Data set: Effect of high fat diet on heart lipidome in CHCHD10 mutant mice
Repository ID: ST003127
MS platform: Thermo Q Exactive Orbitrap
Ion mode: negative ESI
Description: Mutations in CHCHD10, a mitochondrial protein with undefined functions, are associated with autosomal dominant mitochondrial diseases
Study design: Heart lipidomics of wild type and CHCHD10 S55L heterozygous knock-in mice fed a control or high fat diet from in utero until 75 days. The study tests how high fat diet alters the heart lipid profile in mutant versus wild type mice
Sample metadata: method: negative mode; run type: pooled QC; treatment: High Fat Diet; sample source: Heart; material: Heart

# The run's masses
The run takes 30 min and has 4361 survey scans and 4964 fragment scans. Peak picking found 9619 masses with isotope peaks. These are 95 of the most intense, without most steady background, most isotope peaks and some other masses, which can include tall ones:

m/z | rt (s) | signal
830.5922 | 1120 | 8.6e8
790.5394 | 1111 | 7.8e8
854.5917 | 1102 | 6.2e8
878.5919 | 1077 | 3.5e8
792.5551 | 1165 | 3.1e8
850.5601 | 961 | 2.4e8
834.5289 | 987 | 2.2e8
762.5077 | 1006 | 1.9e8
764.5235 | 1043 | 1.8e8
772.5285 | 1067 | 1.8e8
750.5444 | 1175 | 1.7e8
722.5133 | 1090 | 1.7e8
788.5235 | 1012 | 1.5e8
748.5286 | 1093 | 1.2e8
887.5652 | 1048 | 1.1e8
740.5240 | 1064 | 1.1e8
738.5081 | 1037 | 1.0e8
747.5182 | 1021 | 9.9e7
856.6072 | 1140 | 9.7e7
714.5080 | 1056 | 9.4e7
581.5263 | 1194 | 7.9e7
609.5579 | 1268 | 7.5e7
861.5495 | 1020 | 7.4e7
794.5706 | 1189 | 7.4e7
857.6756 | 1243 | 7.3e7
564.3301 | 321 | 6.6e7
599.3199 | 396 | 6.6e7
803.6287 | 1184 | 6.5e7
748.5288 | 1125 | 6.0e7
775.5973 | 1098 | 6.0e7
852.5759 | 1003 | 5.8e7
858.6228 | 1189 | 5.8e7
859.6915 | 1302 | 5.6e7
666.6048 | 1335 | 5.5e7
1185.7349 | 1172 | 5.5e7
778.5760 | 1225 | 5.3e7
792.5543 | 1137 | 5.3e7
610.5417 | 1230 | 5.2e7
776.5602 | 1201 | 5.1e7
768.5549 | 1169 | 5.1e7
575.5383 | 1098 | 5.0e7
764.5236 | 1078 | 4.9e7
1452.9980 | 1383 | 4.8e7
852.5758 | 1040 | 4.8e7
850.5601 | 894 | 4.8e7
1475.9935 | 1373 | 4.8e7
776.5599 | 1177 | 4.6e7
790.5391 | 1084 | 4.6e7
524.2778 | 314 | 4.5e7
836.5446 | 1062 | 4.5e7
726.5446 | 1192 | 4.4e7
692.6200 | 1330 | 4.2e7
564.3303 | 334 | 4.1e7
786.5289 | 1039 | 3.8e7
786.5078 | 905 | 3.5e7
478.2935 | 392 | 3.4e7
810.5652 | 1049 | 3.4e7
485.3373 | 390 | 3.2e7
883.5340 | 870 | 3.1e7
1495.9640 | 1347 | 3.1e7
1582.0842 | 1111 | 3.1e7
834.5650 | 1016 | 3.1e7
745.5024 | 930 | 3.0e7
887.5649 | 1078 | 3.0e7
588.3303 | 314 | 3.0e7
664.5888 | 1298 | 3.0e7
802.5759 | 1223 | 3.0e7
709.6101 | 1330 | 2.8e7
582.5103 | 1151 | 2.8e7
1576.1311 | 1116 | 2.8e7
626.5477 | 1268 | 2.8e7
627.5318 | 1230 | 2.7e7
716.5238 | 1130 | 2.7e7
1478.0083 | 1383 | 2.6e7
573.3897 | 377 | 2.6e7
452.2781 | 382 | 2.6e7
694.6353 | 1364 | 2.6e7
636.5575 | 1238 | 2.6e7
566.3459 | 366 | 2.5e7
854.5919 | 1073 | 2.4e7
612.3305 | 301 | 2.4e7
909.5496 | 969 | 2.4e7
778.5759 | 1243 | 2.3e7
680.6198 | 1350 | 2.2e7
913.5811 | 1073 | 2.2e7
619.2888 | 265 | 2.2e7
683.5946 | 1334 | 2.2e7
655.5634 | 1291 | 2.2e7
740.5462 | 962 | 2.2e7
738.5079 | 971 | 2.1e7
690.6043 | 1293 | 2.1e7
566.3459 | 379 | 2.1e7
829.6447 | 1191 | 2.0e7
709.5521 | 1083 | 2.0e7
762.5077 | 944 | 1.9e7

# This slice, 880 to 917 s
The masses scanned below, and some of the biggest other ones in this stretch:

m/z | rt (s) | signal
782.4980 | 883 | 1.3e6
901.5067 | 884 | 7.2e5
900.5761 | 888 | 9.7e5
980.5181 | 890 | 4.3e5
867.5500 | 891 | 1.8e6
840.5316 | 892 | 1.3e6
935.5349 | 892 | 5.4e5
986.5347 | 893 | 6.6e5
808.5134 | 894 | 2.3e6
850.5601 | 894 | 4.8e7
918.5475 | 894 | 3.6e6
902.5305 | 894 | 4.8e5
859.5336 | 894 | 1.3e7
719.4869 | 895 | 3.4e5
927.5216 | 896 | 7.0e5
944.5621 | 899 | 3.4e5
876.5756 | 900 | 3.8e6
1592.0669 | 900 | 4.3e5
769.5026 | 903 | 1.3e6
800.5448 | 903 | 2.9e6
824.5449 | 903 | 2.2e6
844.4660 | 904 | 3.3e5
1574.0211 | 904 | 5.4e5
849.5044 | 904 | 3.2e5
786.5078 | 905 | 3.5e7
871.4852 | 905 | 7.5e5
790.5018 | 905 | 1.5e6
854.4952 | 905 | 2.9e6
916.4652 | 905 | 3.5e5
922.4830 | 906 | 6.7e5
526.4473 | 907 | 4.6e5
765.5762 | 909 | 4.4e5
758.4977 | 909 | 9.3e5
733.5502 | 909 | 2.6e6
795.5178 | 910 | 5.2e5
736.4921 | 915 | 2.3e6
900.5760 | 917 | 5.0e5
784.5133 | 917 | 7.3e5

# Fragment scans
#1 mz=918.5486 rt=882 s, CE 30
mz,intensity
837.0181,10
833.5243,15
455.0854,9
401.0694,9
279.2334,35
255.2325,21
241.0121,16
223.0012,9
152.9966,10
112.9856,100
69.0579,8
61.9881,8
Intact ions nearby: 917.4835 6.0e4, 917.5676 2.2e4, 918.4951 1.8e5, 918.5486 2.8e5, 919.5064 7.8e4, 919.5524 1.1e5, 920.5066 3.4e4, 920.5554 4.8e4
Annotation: Ion formula C48H82NNaO12P-; adduct and structure open. This ion alone may not settle the call.
Assigned peaks:
  279.2334 C18H31O2-
  255.2325 C16H31O2-
  112.9856 C2H2NaO4-

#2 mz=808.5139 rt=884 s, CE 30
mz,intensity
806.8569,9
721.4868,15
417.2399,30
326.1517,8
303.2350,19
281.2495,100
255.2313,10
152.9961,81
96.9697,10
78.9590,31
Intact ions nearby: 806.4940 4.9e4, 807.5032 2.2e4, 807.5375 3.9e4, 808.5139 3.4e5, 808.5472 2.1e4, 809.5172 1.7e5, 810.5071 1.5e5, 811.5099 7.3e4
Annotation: Ion formula C44H75NO10P-; adduct and structure open. Likely class: Glycerophospholipids.
Assigned peaks:
  417.2399 C21H38O6P-
  326.1517 C16H25NO4P-
  281.2495 C18H33O2-
  152.9961 C3H6O5P-
  96.9697 H2O4P-
  78.9590 O3P-

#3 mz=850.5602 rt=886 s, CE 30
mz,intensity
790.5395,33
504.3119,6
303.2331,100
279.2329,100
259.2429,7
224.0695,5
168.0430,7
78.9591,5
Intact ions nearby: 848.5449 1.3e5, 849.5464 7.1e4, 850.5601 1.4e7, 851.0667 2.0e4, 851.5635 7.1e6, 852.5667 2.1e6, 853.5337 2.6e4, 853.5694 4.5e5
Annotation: [M+HCOO]- of PC 18:2_20:4, C46H80NO8P (rule-based lipid annotation).
Assigned peaks:
  790.5395 C45H77NO8P-
  303.2331 C20H31O2-
  279.2329 C18H31O2-
  259.2429 C19H31-
  224.0695 C7H15NO5P-
  168.0430 C4H11NO4P-
  78.9591 O3P-

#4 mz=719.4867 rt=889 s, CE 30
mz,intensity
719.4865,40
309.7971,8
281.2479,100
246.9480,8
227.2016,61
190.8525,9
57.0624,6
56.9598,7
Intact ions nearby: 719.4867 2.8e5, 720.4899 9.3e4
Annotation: C38H72O10P-; most likely C38H73O10P as [M-H]-. No structure assigned. Likely class: Glycerophospholipids.
Assigned peaks:
  719.4865 C38H72O10P- (precursor)
  281.2479 C18H33O2-
  227.2016 C14H27O2-

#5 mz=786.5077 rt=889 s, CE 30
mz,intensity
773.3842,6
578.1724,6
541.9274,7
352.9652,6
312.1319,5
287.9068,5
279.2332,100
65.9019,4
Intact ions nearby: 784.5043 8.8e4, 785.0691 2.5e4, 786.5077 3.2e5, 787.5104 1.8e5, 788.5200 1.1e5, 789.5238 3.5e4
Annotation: Likely the lipid PE 40:8 (C45H74NO8P, [M-H]-).
Assigned peaks:
  279.2332 C18H31O2-

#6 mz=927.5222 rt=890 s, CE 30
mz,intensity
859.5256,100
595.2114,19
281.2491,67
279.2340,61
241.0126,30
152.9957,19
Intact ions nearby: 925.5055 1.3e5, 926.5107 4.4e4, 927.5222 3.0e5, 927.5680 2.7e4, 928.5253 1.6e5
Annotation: Ion formula probably C46H81NaO15P-. This ion alone may not settle the call.

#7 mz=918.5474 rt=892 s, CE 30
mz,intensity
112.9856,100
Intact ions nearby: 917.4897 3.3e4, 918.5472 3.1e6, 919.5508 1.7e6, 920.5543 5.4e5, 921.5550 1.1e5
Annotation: Appears at about the same time as scan 3, and together they fit one molecule, C46H80NO8P, as [M+HCOO]- there and [M+HCOO+HCOONa]- here. That would make the ion C48H82NNaO12P-.
Assigned peaks:
  112.9856 C2H2NaO4-

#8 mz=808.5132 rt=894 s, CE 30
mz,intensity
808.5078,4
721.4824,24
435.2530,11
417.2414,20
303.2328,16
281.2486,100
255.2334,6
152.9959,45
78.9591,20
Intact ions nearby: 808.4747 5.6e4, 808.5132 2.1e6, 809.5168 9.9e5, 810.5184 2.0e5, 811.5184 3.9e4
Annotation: The fragments point to phosphatidylserine: PS 18:1_20:4, C44H76NO10P, [M-H]-.
Assigned peaks:
  808.5078 C44H75NO10P- (precursor)
  721.4824 C41H70O8P-
  417.2414 C21H38O6P-
  303.2328 C20H31O2-
  281.2486 C18H33O2-
  255.2334 C16H31O2-
  152.9959 C3H6O5P-
  78.9591 O3P-

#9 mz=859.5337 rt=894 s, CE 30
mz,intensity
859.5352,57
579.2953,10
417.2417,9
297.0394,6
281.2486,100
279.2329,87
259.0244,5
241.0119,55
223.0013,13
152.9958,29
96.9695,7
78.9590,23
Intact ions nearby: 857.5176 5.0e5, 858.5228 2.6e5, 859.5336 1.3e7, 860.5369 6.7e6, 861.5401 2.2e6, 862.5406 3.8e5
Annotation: [M-H]- of PI 18:1_18:2, C45H81O13P (rule-based lipid annotation).
Assigned peaks:
  859.5352 C45H80O13P- (precursor)
  579.2953 C27H48O11P-
  417.2417 C21H38O6P-
  281.2486 C18H33O2-
  279.2329 C18H31O2-
  259.0244 C13H7O6-
  241.0119 C6H10O8P-
  223.0013 C6H8O7P-
  152.9958 C3H6O5P-
  96.9695 H2O4P-
  78.9590 O3P-

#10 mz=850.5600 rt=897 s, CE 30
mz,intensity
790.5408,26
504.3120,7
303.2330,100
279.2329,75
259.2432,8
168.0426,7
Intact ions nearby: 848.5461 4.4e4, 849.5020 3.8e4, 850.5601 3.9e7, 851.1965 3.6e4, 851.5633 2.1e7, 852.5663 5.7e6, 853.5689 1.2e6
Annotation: Level 3: PC 18:2_20:4 | C46H80NO8P | [M+HCOO]-.
Assigned peaks:
  790.5408 C45H77NO8P-
  303.2330 C20H31O2-
  279.2329 C18H31O2-
  259.2432 C19H31-
  168.0426 C4H11NO4P-

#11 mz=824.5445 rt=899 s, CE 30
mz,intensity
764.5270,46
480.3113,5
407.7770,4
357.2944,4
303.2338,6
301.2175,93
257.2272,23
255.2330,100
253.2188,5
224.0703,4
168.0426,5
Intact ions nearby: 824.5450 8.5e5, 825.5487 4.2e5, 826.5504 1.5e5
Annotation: phosphatidylcholine; PC 16:0_20:5; C44H78NO8P; [M+HCOO]-. Double-bond positions are not determined.
Assigned peaks:
  303.2338 C20H31O2-
  301.2175 C20H29O2-
  257.2272 C19H29-
  255.2330 C16H31O2-
  224.0703 C7H15NO5P-
  168.0426 C4H11NO4P-

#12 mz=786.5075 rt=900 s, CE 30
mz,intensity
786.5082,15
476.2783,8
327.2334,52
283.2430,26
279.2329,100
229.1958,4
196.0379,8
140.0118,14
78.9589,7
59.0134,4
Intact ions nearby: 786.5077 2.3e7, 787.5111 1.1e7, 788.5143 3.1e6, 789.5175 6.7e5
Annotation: Level 3: PE 18:2_22:6 | C45H74NO8P | [M-H]-.
Assigned peaks:
  786.5082 C45H73NO8P- (precursor)
  476.2783 C23H43NO7P-
  327.2334 C22H31O2-
  283.2430 C21H31-
  279.2329 C18H31O2-
  229.1958 C17H25-
  196.0379 C5H11NO5P-
  140.0118 C2H7NO4P-
  78.9589 O3P-
  59.0134 C2H3O2-

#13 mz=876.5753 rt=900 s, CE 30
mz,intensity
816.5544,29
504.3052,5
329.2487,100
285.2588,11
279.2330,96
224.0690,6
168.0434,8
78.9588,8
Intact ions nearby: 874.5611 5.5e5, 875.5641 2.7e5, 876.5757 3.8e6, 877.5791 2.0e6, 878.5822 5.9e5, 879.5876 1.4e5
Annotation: phosphatidylcholine; PC 18:2_22:5; C48H82NO8P; [M+HCOO]-.
Assigned peaks:
  816.5544 C47H79NO8P-
  329.2487 C22H33O2-
  285.2588 C21H33-
  279.2330 C18H31O2-
  224.0690 C7H15NO5P-
  168.0434 C4H11NO4P-
  78.9588 O3P-

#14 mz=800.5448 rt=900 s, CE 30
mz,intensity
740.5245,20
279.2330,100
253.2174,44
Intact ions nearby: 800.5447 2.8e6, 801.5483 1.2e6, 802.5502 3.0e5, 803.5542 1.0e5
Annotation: Fragments are those of a phosphatidylcholine. Mass fits PC 16:1_18:2, C42H78NO8P, as [M+HCOO]-.
Assigned peaks:
  740.5245 C41H75NO8P-
  279.2330 C18H31O2-
  253.2174 C16H29O2-

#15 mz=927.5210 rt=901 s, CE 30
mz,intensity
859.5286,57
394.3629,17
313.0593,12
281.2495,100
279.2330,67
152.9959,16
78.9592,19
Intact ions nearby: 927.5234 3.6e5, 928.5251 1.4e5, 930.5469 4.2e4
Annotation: Appears at about the same time as scan 9, and the two masses fit one molecule, C45H81O13P, as [M-H]- there and [M-H+HCOONa]- here. So this ion is probably C46H81NaO15P-.
Assigned peaks:
  281.2495 C18H33O2-
  279.2330 C18H31O2-
  78.9592 O3P-

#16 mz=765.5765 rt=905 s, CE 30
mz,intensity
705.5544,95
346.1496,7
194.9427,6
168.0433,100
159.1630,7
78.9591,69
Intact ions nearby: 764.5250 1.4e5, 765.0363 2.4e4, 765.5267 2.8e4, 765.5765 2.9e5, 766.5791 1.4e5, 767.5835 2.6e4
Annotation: Likely the lipid SM 34:0;O3 (C39H81N2O7P, [M+HCOO]-).
Assigned peaks:
  705.5544 C38H78N2O7P-
  168.0433 C4H11NO4P-
  78.9591 O3P-

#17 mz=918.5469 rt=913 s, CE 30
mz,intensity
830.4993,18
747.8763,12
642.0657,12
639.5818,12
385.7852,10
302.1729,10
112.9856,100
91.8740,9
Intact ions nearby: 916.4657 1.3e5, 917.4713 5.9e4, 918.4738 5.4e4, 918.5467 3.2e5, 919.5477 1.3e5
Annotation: This mass peaks at the same time as that of scan 3, and the two masses fit one molecule, C46H80NO8P, as [M+HCOO]- there and [M+HCOO+HCOONa]- here. The ion is then C48H82NNaO12P-.
Assigned peaks:
  830.4993 C46H73NO10P-
  112.9856 C2H2NaO4-

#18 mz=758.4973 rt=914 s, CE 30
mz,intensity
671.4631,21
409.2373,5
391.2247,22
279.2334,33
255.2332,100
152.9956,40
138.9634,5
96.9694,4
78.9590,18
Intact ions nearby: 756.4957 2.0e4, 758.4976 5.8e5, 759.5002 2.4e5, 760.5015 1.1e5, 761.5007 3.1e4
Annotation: phosphatidylserine; PS 16:0_18:2; C40H74NO10P; [M-H]-.
Assigned peaks:
  391.2247 C19H36O6P-
  279.2334 C18H31O2-
  255.2332 C16H31O2-
  152.9956 C3H6O5P-
  96.9694 H2O4P-
  78.9590 O3P-

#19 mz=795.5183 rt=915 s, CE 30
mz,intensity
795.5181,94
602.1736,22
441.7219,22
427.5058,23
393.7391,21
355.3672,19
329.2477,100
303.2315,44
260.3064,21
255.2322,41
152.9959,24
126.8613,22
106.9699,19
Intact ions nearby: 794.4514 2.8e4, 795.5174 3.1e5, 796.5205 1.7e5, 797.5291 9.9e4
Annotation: Level 3: PG 16:0_22:5 | C44H77O10P | [M-H]-. Chain lengths come from the fragments; sn-positions and double-bond positions are open.
Assigned peaks:
  795.5181 C44H76O10P- (precursor)
  329.2477 C22H33O2-
  255.2322 C16H31O2-
  152.9959 C3H6O5P-

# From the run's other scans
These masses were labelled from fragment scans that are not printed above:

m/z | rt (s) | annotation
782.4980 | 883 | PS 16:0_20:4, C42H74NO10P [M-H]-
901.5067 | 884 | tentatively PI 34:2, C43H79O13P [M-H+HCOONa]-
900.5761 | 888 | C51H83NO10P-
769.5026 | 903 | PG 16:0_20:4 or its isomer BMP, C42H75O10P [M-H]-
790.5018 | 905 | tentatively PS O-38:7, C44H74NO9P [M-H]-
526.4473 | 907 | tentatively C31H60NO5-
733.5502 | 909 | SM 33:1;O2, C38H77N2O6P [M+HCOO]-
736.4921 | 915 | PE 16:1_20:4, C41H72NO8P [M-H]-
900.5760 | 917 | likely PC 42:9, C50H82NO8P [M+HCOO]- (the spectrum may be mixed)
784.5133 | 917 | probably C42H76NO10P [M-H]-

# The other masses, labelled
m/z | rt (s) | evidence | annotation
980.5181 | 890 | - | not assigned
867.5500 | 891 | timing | probably [M+NO3]- of the molecule that gives 850.5601 (PC 18:2_20:4)
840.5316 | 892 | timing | probably [M+Cl]- of the molecule that gives 850.5601 (PC 18:2_20:4)
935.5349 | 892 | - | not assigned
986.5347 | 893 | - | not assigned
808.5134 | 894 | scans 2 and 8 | PS 18:1_20:4, C44H76NO10P [M-H]-
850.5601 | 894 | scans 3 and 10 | PC 18:2_20:4, C46H80NO8P [M+HCOO]-
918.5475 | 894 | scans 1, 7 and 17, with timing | probably [M+HCOO+HCOONa]- of the molecule that gives 850.5601 (PC 18:2_20:4)
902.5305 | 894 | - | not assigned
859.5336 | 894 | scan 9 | PI 18:1_18:2, C45H81O13P [M-H]-
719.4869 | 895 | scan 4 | probably C38H73O10P [M-H]-
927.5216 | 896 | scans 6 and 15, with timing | probably [M-H+HCOONa]- of the molecule that gives 859.5336 (PI 18:1_18:2)
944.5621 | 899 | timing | probably [M+HCOO+HCOONa]- of the molecule that gives 876.5756 (PC 18:2_22:5)
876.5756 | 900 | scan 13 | PC 18:2_22:5, C48H82NO8P [M+HCOO]-
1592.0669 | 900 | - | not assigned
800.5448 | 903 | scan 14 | PC 16:1_18:2, C42H78NO8P [M+HCOO]-
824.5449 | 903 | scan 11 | PC 16:0_20:5, C44H78NO8P [M+HCOO]-
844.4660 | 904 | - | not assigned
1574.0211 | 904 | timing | probably [2M-H]- of the molecule that gives 786.5078 (likely PE 40:8)
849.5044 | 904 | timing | probably [M+NO3]- of the molecule that gives 786.5078 (likely PE 40:8)
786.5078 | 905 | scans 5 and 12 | likely PE 40:8, C45H74NO8P [M-H]-
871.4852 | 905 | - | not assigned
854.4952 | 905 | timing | probably [M-H+HCOONa]- of the molecule that gives 786.5078 (likely PE 40:8)
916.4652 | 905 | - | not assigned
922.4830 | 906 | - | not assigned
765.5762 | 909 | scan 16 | likely SM 34:0;O3, C39H81N2O7P [M+HCOO]-
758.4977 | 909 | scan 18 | PS 16:0_18:2, C40H74NO10P [M-H]-
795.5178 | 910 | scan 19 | PG 16:0_22:5 or its isomer BMP, C44H77O10P [M-H]-

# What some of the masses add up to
- At 894 s, 4 masses probably come from one molecule, PC 18:2_20:4 (C46H80NO8P): 850.5601 [M+HCOO]-, 840.5316 [M+Cl]-, 867.5500 [M+NO3]- and 918.5475 [M+HCOO+HCOONa]-.
- At 894 s, 2 masses probably come from one molecule, PI 18:1_18:2 (C45H81O13P): 859.5336 [M-H]- and 927.5216 [M-H+HCOONa]-.
- At 900 s, 2 masses probably come from one molecule, PC 18:2_22:5 (C48H82NO8P): 876.5756 [M+HCOO]- and 944.5621 [M+HCOO+HCOONa]-.
- At 905 s, 4 masses probably come from one molecule, likely PE 40:8 (C45H74NO8P): 786.5078 [M-H]-, 849.5044 [M+NO3]-, 854.4952 [M-H+HCOONa]- and 1574.0211 [2M-H]-.